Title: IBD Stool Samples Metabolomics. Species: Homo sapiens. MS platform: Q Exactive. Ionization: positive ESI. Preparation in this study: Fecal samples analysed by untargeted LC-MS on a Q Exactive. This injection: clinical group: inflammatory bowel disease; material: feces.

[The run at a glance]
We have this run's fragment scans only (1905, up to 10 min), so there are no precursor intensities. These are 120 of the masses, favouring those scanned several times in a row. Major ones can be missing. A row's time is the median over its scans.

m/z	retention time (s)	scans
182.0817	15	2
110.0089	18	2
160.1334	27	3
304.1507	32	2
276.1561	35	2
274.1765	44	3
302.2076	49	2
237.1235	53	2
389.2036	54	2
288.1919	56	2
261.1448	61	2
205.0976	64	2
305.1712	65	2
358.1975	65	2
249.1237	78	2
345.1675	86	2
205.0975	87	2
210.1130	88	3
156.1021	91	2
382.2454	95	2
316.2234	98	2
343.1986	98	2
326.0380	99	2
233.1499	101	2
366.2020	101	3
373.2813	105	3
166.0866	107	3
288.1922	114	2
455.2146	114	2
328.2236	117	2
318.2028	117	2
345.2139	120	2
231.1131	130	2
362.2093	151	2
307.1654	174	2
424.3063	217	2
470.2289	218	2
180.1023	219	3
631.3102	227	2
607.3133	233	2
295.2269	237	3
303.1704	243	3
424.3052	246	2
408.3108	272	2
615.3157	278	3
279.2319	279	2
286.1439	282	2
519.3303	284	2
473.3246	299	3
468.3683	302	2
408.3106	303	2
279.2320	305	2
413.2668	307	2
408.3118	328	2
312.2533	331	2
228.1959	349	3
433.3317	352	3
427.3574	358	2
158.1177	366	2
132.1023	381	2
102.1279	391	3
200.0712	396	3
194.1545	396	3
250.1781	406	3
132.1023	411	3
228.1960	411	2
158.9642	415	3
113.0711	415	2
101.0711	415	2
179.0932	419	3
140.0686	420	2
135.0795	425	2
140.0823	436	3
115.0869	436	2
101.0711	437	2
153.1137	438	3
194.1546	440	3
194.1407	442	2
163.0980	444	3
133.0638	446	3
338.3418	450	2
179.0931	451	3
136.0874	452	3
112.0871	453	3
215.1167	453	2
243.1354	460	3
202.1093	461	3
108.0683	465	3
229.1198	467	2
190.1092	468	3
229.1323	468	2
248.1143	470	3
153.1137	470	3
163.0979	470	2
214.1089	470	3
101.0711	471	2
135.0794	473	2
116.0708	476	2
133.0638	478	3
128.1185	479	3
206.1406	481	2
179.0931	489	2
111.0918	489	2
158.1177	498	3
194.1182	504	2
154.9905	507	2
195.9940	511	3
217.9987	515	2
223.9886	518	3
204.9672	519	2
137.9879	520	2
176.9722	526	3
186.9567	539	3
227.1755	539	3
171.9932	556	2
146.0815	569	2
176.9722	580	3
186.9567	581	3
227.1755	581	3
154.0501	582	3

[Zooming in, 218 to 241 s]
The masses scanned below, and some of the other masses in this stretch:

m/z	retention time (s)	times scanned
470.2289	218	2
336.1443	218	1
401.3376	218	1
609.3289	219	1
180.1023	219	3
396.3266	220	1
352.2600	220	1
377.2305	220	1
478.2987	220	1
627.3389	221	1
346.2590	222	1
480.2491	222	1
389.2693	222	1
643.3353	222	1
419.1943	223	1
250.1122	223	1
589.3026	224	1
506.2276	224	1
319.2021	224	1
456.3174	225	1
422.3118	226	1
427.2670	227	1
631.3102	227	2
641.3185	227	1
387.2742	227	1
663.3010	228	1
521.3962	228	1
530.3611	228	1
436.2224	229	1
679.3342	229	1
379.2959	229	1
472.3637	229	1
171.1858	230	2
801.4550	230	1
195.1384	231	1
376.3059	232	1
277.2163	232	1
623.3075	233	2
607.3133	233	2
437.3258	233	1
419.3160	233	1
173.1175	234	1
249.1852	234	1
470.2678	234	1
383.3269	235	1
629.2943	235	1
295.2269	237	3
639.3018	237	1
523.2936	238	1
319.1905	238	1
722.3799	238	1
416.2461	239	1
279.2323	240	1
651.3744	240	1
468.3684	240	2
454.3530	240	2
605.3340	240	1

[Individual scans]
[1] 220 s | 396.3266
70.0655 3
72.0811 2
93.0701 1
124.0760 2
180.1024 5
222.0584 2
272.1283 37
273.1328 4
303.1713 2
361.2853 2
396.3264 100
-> Low-mass fragments fit 124.0760 C7H10NO+, 70.0655 C4H8N+.

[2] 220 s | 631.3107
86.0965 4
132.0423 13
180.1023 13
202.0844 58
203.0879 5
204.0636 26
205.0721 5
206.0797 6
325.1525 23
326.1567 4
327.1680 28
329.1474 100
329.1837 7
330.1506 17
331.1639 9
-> C33H44N4NaO7+; most likely C33H44N4O7 as [M+Na]+. No structure assigned. Estimated probability 0.81. Class: Tetrapyrroles and derivatives. This ion alone may not settle the call.
Peaks:
331.1639 C16H24N2NaO4+
329.1837 C17H26N2NaO3+
329.1474 C16H22N2NaO4+
325.1525 C17H22N2NaO3+
206.0797 C9H13NNaO3+
205.0721 C9H9N4O2+
204.0636 C9H11NNaO3+
202.0844 C10H13NNaO2+
180.1023 C10H14NO2+
132.0423 C6H7NNaO+
86.0965 C5H12N+

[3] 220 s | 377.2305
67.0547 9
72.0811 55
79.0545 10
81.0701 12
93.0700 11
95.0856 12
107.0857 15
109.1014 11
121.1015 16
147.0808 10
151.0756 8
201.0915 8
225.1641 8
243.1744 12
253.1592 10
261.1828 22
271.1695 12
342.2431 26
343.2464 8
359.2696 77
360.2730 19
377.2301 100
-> C20H34NaO5+; most likely C20H34O5 as [M+Na]+. No structure assigned. Estimated probability 0.97. Class: Fatty Acyls.
Peaks:
377.2301 C20H34NaO5+ precursor
271.1695 C18H23O2+
261.1828 C15H26NaO2+ loss of C5H8O3
253.1592 C18H21O+
243.1744 C17H23O+
225.1641 C17H21+
201.0915 C13H13O2+
151.0756 C9H11O2+
147.0808 C10H11O+
121.1015 C9H13+
109.1014 C8H13+
107.0857 C8H11+
95.0856 C7H11+
93.0700 C7H9+
81.0701 C6H9+
79.0545 C6H7+
67.0547 C5H7+

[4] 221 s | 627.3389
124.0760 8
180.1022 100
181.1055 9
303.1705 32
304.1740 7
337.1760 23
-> Ion formula probably C33H47N4O8+. This ion alone may not settle the call. Estimated probability 0.81.
Peaks:
337.1760 C17H25N2O5+
303.1705 C17H23N2O3+
180.1022 C10H14NO2+
124.0760 C7H10NO+

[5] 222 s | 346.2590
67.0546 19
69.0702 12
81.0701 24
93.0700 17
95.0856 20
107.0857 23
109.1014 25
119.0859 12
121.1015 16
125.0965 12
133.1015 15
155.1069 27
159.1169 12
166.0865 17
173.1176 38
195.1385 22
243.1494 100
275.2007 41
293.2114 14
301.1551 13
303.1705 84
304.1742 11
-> C18H36NO5+; most likely C18H32O5 as [M+NH4]+. No structure assigned. Estimated probability 0.98. Class: Fatty Acyls.
Peaks:
293.2114 C18H29O3+ loss of 2 H2O + NH3
275.2007 C18H27O2+
173.1176 C9H17O3+ loss of C9H19NO2
166.0865 C9H12NO2+
159.1169 C12H15+
155.1069 C9H15O2+ loss of C9H21NO3
133.1015 C10H13+
125.0965 C8H13O+
121.1015 C9H13+
119.0859 C9H11+
109.1014 C8H13+
107.0857 C8H11+
95.0856 C7H11+
93.0700 C7H9+
81.0701 C6H9+
69.0702 C5H9+
67.0546 C5H7+

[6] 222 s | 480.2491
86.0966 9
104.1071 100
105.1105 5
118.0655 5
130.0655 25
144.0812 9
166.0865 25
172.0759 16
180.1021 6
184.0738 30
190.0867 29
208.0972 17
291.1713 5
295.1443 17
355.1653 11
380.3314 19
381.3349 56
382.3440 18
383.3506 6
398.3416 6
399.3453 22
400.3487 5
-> Low-mass fragments fit 144.0812 C10H10N+, 130.0655 C9H8N+, 104.1071 C5H14NO+, 86.0966 C5H12N+.

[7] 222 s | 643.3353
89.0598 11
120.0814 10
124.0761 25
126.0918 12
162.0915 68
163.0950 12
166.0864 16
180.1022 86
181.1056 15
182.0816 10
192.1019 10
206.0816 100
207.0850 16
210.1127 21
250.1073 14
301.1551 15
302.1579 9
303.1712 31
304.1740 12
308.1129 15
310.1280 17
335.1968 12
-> Ion formula probably C33H47N4O9+. This ion alone may not settle the call. Estimated probability 0.60.
Peaks:
335.1968 C18H27N2O4+
310.1280 C13H18N4O5+•
308.1129 C15H18NO6+
303.1712 C17H23N2O3+
301.1551 C17H21N2O3+
250.1073 C13H16NO4+
210.1127 C11H16NO3+
206.0816 C11H12NO3+
192.1019 C11H14NO2+
182.0816 C9H12NO3+
180.1022 C10H14NO2+
166.0864 C9H12NO2+
162.0915 C10H12NO+
126.0918 C7H12NO+
124.0761 C7H10NO+
120.0814 C8H10N+

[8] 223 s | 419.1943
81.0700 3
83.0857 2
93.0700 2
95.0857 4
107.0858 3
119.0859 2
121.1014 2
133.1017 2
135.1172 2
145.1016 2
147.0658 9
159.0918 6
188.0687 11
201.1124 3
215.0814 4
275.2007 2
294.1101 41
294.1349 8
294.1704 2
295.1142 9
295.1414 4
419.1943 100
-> Ion formula probably C23H28N2NaO4+. Estimated probability 0.60.
Peaks:
419.1943 C23H28N2NaO4+ precursor
295.1414 C16H20N2NaO2+ loss of C7H8O2
294.1704 C16H24NO4+ loss of C7H4NNa
294.1349 C16H19N2NaO2+•
294.1101 C16H17NNaO3+ loss of C7H11NO
215.0814 C12H11N2O2+
201.1124 C10H17O4+
188.0687 C9H11NNaO2+
159.0918 C10H11N2+
147.0658 C6H11O4+
145.1016 C11H13+
135.1172 C10H15+
133.1017 C10H13+
121.1014 C9H13+
119.0859 C9H11+
107.0858 C8H11+
95.0857 C7H11+
93.0700 C7H9+
83.0857 C6H11+
81.0700 C6H9+

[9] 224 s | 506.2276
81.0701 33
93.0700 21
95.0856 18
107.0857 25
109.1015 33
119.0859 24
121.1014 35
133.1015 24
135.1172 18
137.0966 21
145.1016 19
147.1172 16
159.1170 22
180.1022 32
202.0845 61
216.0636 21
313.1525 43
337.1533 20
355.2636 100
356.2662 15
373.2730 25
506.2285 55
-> C26H33N3NaO6+; most likely C26H33N3O6 as [M+Na]+. No structure assigned. Estimated probability 0.71.
Peaks:
506.2285 C26H33N3NaO6+ precursor
337.1533 C18H22N2NaO3+ loss of C8H11NO3
313.1525 C16H22N2NaO3+ loss of C10H11NO3
216.0636 C10H11NNaO3+
202.0845 C10H13NNaO2+
180.1022 C10H14NO2+
159.1170 C12H15+
147.1172 C11H15+
145.1016 C11H13+
137.0966 C9H13O+
135.1172 C10H15+
133.1015 C10H13+
121.1014 C9H13+
119.0859 C9H11+
109.1015 C8H13+
107.0857 C8H11+
95.0856 C7H11+
93.0700 C7H9+
81.0701 C6H9+

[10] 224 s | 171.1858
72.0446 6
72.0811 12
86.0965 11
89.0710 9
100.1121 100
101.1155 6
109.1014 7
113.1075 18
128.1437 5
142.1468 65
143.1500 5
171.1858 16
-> C10H23N2+; most likely C10H22N2 as [M+H]+. No structure assigned. Estimated probability 0.88.
Peaks:
171.1858 C10H23N2+ precursor
128.1437 C8H18N+ loss of C2H5N
113.1075 C6H13N2+ loss of C4H10
100.1121 C6H14N+ loss of C4H9N
86.0965 C5H12N+ loss of C5H11N
72.0811 C4H10N+ loss of C6H13N
Chance of each structure for C10H22N2 [M+H]+:
N,N,N',N'-tetraethylethene-1,2-diamine, CCN(C=CN(CC)CC)CC: 17%
none of these: 83%

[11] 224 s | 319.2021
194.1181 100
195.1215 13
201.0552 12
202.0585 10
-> Ion formula probably C18H27N2O3+. Estimated probability 0.53.
Peaks:
194.1181 C11H16NO2+ loss of C7H11NO

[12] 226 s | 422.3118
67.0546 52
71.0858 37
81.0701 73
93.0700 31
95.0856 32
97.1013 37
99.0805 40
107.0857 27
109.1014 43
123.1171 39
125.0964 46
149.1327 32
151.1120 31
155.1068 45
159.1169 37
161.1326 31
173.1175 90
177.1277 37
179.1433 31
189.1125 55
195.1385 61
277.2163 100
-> Probably MG 18:1;O3, C21H40O7, as [M+NH4]+. Estimated probability 0.84.
Peaks:
277.2163 C18H29O2+
195.1385 C12H19O2+
189.1125 C9H17O4+
179.1433 C12H19O+
177.1277 C12H17O+
173.1175 C9H17O3+
161.1326 C12H17+
159.1169 C12H15+
155.1068 C9H15O2+
151.1120 C10H15O+
149.1327 C11H17+
125.0964 C8H13O+
123.1171 C9H15+
109.1014 C8H13+
107.0857 C8H11+
99.0805 C6H11O+
97.1013 C7H13+
95.0856 C7H11+
93.0700 C7H9+
81.0701 C6H9+
71.0858 C5H11+
67.0546 C5H7+

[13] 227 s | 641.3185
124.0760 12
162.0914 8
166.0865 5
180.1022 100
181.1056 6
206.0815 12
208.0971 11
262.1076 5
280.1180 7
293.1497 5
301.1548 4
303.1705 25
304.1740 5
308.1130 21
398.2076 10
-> Ion formula probably C33H45N4O9+. This ion alone may not settle the call. Estimated probability 0.68.
Peaks:
398.2076 C22H28N3O4+
308.1130 C15H18NO6+
303.1705 C17H23N2O3+
301.1548 C17H21N2O3+
293.1497 C15H21N2O4+
280.1180 C14H18NO5+
262.1076 C14H16NO4+
208.0971 C11H14NO3+
206.0815 C11H12NO3+
180.1022 C10H14NO2+
166.0865 C9H12NO2+
162.0914 C10H12NO+
124.0760 C7H10NO+

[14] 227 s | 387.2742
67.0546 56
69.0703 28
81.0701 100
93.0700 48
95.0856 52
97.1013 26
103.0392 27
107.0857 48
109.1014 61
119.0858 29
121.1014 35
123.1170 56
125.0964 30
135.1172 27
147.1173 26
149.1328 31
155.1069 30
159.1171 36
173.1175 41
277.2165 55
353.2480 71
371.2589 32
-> Elutes with scan 12, and the two masses fit one molecule, C21H40O7, as [M+NH4]+ there and [M+H-H2O]+ here. So this ion is probably C21H39O6+.
Peaks:
277.2165 C18H29O2+
173.1175 C9H17O3+
159.1171 C12H15+
155.1069 C9H15O2+
149.1328 C11H17+
147.1173 C11H15+
135.1172 C10H15+
125.0964 C8H13O+
123.1170 C9H15+
121.1014 C9H13+
119.0858 C9H11+
109.1014 C8H13+
107.0857 C8H11+
103.0392 C4H7O3+
97.1013 C7H13+
95.0856 C7H11+
93.0700 C7H9+
81.0701 C6H9+
69.0703 C5H9+
67.0546 C5H7+

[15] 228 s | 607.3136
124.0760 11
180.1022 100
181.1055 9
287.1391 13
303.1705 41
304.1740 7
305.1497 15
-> Ion formula probably C33H43N4O7+. Estimated probability 0.82. Class: Tetrapyrroles and derivatives.
Peaks:
305.1497 C16H21N2O4+
303.1705 C17H23N2O3+
287.1391 C16H19N2O3+
180.1022 C10H14NO2+
124.0760 C7H10NO+

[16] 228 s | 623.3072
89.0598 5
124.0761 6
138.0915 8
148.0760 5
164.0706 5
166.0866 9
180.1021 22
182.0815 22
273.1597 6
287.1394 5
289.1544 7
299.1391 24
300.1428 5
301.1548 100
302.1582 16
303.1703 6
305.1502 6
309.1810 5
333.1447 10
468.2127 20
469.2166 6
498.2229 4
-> C33H43N4O8+; most likely C33H42N4O8 as [M+H]+. No structure assigned. A better scan would help confirm this. Estimated probability 0.78.
Peaks:
498.2229 C26H32N3O7+ loss of C7H11NO
468.2127 C25H30N3O6+ loss of C8H13NO2
333.1447 C17H21N2O5+
309.1810 C16H25N2O4+
305.1502 C16H21N2O4+
303.1703 C17H23N2O3+
301.1548 C17H21N2O3+
299.1391 C17H19N2O3+
289.1544 C16H21N2O3+
287.1394 C16H19N2O3+
273.1597 C16H21N2O2+
182.0815 C9H12NO3+
180.1021 C10H14NO2+
166.0866 C9H12NO2+
164.0706 C9H10NO2+
148.0760 C9H10NO+
138.0915 C8H12NO+
124.0761 C7H10NO+

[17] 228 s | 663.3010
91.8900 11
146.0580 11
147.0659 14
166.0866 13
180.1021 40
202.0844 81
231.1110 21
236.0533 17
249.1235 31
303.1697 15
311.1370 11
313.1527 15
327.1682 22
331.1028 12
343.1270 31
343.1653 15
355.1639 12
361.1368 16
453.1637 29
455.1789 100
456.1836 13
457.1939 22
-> Low-mass fragments fit 166.0866 C9H12NO2+, 147.0659 C6H11O4+.

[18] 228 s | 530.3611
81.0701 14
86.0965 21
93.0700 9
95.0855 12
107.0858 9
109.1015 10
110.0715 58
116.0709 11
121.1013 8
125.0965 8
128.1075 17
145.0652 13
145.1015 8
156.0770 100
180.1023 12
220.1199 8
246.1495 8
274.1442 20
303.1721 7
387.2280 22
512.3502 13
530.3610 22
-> Ion formula probably C30H48N3O5+. Estimated probability 0.57.
Peaks:
530.3610 C30H48N3O5+ precursor
512.3502 C30H46N3O4+ loss of H2O
387.2280 C22H31N2O4+ loss of C8H17NO
274.1442 C16H20NO3+
246.1495 C15H20NO2+
180.1023 C10H14NO2+
156.0770 C6H10N3O2+
145.1015 C11H13+
145.0652 C10H9O+
128.1075 C7H14NO+
125.0965 C8H13O+
121.1013 C9H13+
116.0709 C5H10NO2+
110.0715 C5H8N3+
109.1015 C8H13+
107.0858 C8H11+
95.0855 C7H11+
93.0700 C7H9+
86.0965 C5H12N+
81.0701 C6H9+

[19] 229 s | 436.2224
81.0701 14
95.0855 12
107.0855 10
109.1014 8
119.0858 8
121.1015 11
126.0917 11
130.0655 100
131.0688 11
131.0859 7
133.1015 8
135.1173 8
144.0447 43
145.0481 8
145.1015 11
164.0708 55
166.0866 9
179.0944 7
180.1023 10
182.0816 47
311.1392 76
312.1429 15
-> Ion formula probably C25H30N3O4+. A better scan would help confirm this. Estimated probability 0.62.
Peaks:
311.1392 C18H19N2O3+ loss of C7H11NO
182.0816 C9H12NO3+
180.1023 C10H14NO2+
166.0866 C9H12NO2+
164.0708 C9H10NO2+
145.1015 C11H13+
144.0447 C9H6NO+
135.1173 C10H15+
133.1015 C10H13+
131.0859 C10H11+
130.0655 C9H8N+
126.0917 C7H12NO+
121.1015 C9H13+
119.0858 C9H11+
109.1014 C8H13+
107.0855 C8H11+
95.0855 C7H11+
81.0701 C6H9+

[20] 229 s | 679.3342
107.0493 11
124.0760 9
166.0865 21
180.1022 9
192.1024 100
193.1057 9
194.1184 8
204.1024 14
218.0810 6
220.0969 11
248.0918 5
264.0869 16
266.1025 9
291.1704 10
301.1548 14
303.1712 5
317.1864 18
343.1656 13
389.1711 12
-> Low-mass fragments fit 124.0760 C7H10NO+, 107.0493 C7H7O+. Formula candidates: C36H47N4O9+ 0.12.

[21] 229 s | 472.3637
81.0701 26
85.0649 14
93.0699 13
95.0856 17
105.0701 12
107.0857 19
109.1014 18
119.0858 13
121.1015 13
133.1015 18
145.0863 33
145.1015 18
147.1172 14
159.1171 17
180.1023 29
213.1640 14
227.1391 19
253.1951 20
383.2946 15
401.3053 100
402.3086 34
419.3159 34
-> Ion formula probably C26H50NO6+. Estimated probability 0.88. Class: Steroids and steroid derivatives.
Peaks:
419.3159 C26H43O4+ loss of 2 H2O + NH3
401.3053 C26H41O3+
383.2946 C26H39O2+
253.1951 C19H25+
213.1640 C16H21+
180.1023 C10H14NO2+
159.1171 C12H15+
147.1172 C11H15+
145.1015 C11H13+
145.0863 C7H13O3+
133.1015 C10H13+
121.1015 C9H13+
119.0858 C9H11+
109.1014 C8H13+
107.0857 C8H11+
105.0701 C8H9+
95.0856 C7H11+
93.0699 C7H9+
85.0649 C5H9O+
81.0701 C6H9+

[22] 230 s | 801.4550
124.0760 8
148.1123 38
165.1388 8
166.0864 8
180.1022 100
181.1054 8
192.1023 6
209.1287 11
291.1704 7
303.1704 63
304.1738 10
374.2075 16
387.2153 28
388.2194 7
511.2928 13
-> Low-mass fragments fit 165.1388 C10H17N2+, 148.1123 C10H14N+, 124.0760 C7H10NO+.

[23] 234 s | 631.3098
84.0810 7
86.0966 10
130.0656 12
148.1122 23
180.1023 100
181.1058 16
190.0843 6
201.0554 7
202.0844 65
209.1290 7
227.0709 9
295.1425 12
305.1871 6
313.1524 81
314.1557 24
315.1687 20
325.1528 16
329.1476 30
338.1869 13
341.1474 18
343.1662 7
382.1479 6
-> C33H44N4NaO7+; most likely C33H44N4O7 as [M+Na]+. No structure assigned. This ion alone may not settle the call. Estimated probability 0.70.
Peaks:
343.1662 C19H23N2O4+
341.1474 C17H22N2NaO4+
338.1869 C20H24N3O2+
329.1476 C16H22N2NaO4+
325.1528 C17H22N2NaO3+
315.1687 C16H24N2NaO3+
313.1524 C16H22N2NaO3+
295.1425 C16H20N2NaO2+
227.0709 C14H11O3+
209.1290 C11H17N2O2+
202.0844 C10H13NNaO2+
201.0554 C12H9O3+
190.0843 C9H13NNaO2+
180.1023 C10H14NO2+
148.1122 C10H14N+
130.0656 C9H8N+
86.0966 C5H12N+
84.0810 C5H10N+

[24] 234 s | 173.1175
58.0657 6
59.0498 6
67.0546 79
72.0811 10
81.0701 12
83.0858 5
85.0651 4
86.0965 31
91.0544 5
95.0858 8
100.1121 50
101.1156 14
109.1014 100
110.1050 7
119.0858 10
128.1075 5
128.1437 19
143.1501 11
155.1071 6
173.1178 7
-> Mass differences fit CH2O2 + H2O to 109.1014. Low-mass fragments fit 155.1071 C9H15O2+, 128.1075 C7H14NO+, 109.1014 C8H13+, 100.1121 C6H14N+, 95.0858 C7H11+, 83.0858 C6H11+, 81.0701 C6H9+, 67.0546 C5H7+, 59.0498 C3H7O+.

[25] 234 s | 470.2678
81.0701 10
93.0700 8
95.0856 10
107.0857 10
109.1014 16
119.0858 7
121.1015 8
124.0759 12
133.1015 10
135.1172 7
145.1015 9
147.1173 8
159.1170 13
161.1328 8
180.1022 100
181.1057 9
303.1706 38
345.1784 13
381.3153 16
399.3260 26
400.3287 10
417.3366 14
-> Low-mass fragments fit 161.1328 C12H17+, 159.1170 C12H15+, 147.1173 C11H15+, 145.1015 C11H13+, 135.1172 C10H15+, 133.1015 C10H13+, 124.0759 C7H10NO+, 121.1015 C9H13+, 119.0858 C9H11+, 109.1014 C8H13+, 107.0857 C8H11+, 95.0856 C7H11+, 93.0700 C7H9+, 81.0701 C6H9+.

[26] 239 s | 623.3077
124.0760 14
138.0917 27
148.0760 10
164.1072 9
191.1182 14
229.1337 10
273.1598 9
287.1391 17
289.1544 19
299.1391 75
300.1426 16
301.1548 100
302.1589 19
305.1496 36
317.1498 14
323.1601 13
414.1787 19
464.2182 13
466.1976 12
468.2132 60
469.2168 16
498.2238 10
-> C33H43N4O8+; most likely C33H42N4O8 as [M+H]+. No structure assigned. Estimated probability 0.81. Class: Tetrapyrroles and derivatives.
Peaks:
498.2238 C26H32N3O7+ loss of C7H11NO
468.2132 C25H30N3O6+ loss of C8H13NO2
466.1976 C25H28N3O6+ loss of C8H15NO2
464.2182 C26H30N3O5+ loss of C7H13NO3
414.1787 C22H26N2O6+•
323.1601 C16H23N2O5+
317.1498 C17H21N2O4+
305.1496 C16H21N2O4+
301.1548 C17H21N2O3+
299.1391 C17H19N2O3+
289.1544 C16H21N2O3+
287.1391 C16H19N2O3+
273.1598 C16H21N2O2+
229.1337 C14H17N2O+
191.1182 C11H15N2O+
164.1072 C10H14NO+
148.0760 C9H10NO+
138.0917 C8H12NO+
124.0760 C7H10NO+

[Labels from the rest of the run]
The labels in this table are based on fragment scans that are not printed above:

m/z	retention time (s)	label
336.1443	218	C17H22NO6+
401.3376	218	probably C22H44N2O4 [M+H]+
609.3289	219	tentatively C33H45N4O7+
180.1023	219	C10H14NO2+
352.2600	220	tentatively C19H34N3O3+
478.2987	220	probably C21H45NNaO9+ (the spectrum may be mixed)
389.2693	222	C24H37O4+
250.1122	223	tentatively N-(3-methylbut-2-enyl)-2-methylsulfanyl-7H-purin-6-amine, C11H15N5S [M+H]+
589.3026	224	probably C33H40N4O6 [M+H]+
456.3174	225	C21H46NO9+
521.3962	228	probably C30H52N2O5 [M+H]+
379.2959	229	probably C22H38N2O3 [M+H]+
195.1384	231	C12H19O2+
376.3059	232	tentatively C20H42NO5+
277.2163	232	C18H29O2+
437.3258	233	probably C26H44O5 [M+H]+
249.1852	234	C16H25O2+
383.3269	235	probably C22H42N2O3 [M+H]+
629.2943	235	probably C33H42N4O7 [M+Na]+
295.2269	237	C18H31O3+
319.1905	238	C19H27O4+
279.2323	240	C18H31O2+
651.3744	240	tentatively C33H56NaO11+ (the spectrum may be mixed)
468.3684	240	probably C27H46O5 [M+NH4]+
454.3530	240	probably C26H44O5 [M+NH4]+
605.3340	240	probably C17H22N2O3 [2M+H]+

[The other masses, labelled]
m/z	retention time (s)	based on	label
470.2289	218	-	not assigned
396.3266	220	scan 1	not assigned
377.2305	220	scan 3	probably C20H34O5 [M+Na]+
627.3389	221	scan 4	tentatively C33H47N4O8+
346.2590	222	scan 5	probably C18H32O5 [M+NH4]+
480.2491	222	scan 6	not assigned
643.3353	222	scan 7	tentatively C33H47N4O9+
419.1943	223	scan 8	tentatively C23H28N2NaO4+
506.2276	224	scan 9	probably C26H33N3O6 [M+Na]+
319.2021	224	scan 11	tentatively C18H27N2O3+
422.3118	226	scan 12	likely MG 18:1;O3, C21H40O7 [M+NH4]+
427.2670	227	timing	probably [M+Na]+ of the molecule that gives 422.3118 (likely MG 18:1;O3)
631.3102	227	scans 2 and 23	probably C33H44N4O7 [M+Na]+
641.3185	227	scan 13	tentatively C33H45N4O9+
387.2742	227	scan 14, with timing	probably [M+H-H2O]+ of the molecule that gives 422.3118 (likely MG 18:1;O3)
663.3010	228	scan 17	not assigned
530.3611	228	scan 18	tentatively C30H48N3O5+
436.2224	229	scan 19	tentatively C25H30N3O4+
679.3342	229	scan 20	not assigned
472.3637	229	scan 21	tentatively C26H50NO6+
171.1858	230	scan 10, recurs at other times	probably C10H22N2 [M+H]+ (perhaps background, or a peak's tail)
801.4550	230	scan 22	not assigned
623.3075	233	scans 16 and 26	probably C33H42N4O8 [M+H]+
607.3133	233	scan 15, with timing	probably [M+H]+ of the molecule that gives 629.2943 (C33H42N4O7)
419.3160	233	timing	probably [M+H-H2O]+ of the molecule that gives 437.3258 (C26H44O5)
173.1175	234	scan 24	not assigned
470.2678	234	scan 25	not assigned
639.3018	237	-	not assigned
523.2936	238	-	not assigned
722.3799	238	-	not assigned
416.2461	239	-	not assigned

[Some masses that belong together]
- At 226 s, 3 masses probably come from one molecule, likely MG 18:1;O3 (C21H40O7): 422.3118 [M+NH4]+, 427.2670 [M+Na]+ and 387.2742 [M+H-H2O]+.
- At 233 s, 2 masses probably come from one molecule, C26H44O5: 437.3258 [M+H]+ and 419.3160 [M+H-H2O]+.
- At 235 s, 2 masses probably come from one molecule, C33H42N4O7: 629.2943 [M+Na]+ and 607.3133 [M+H]+.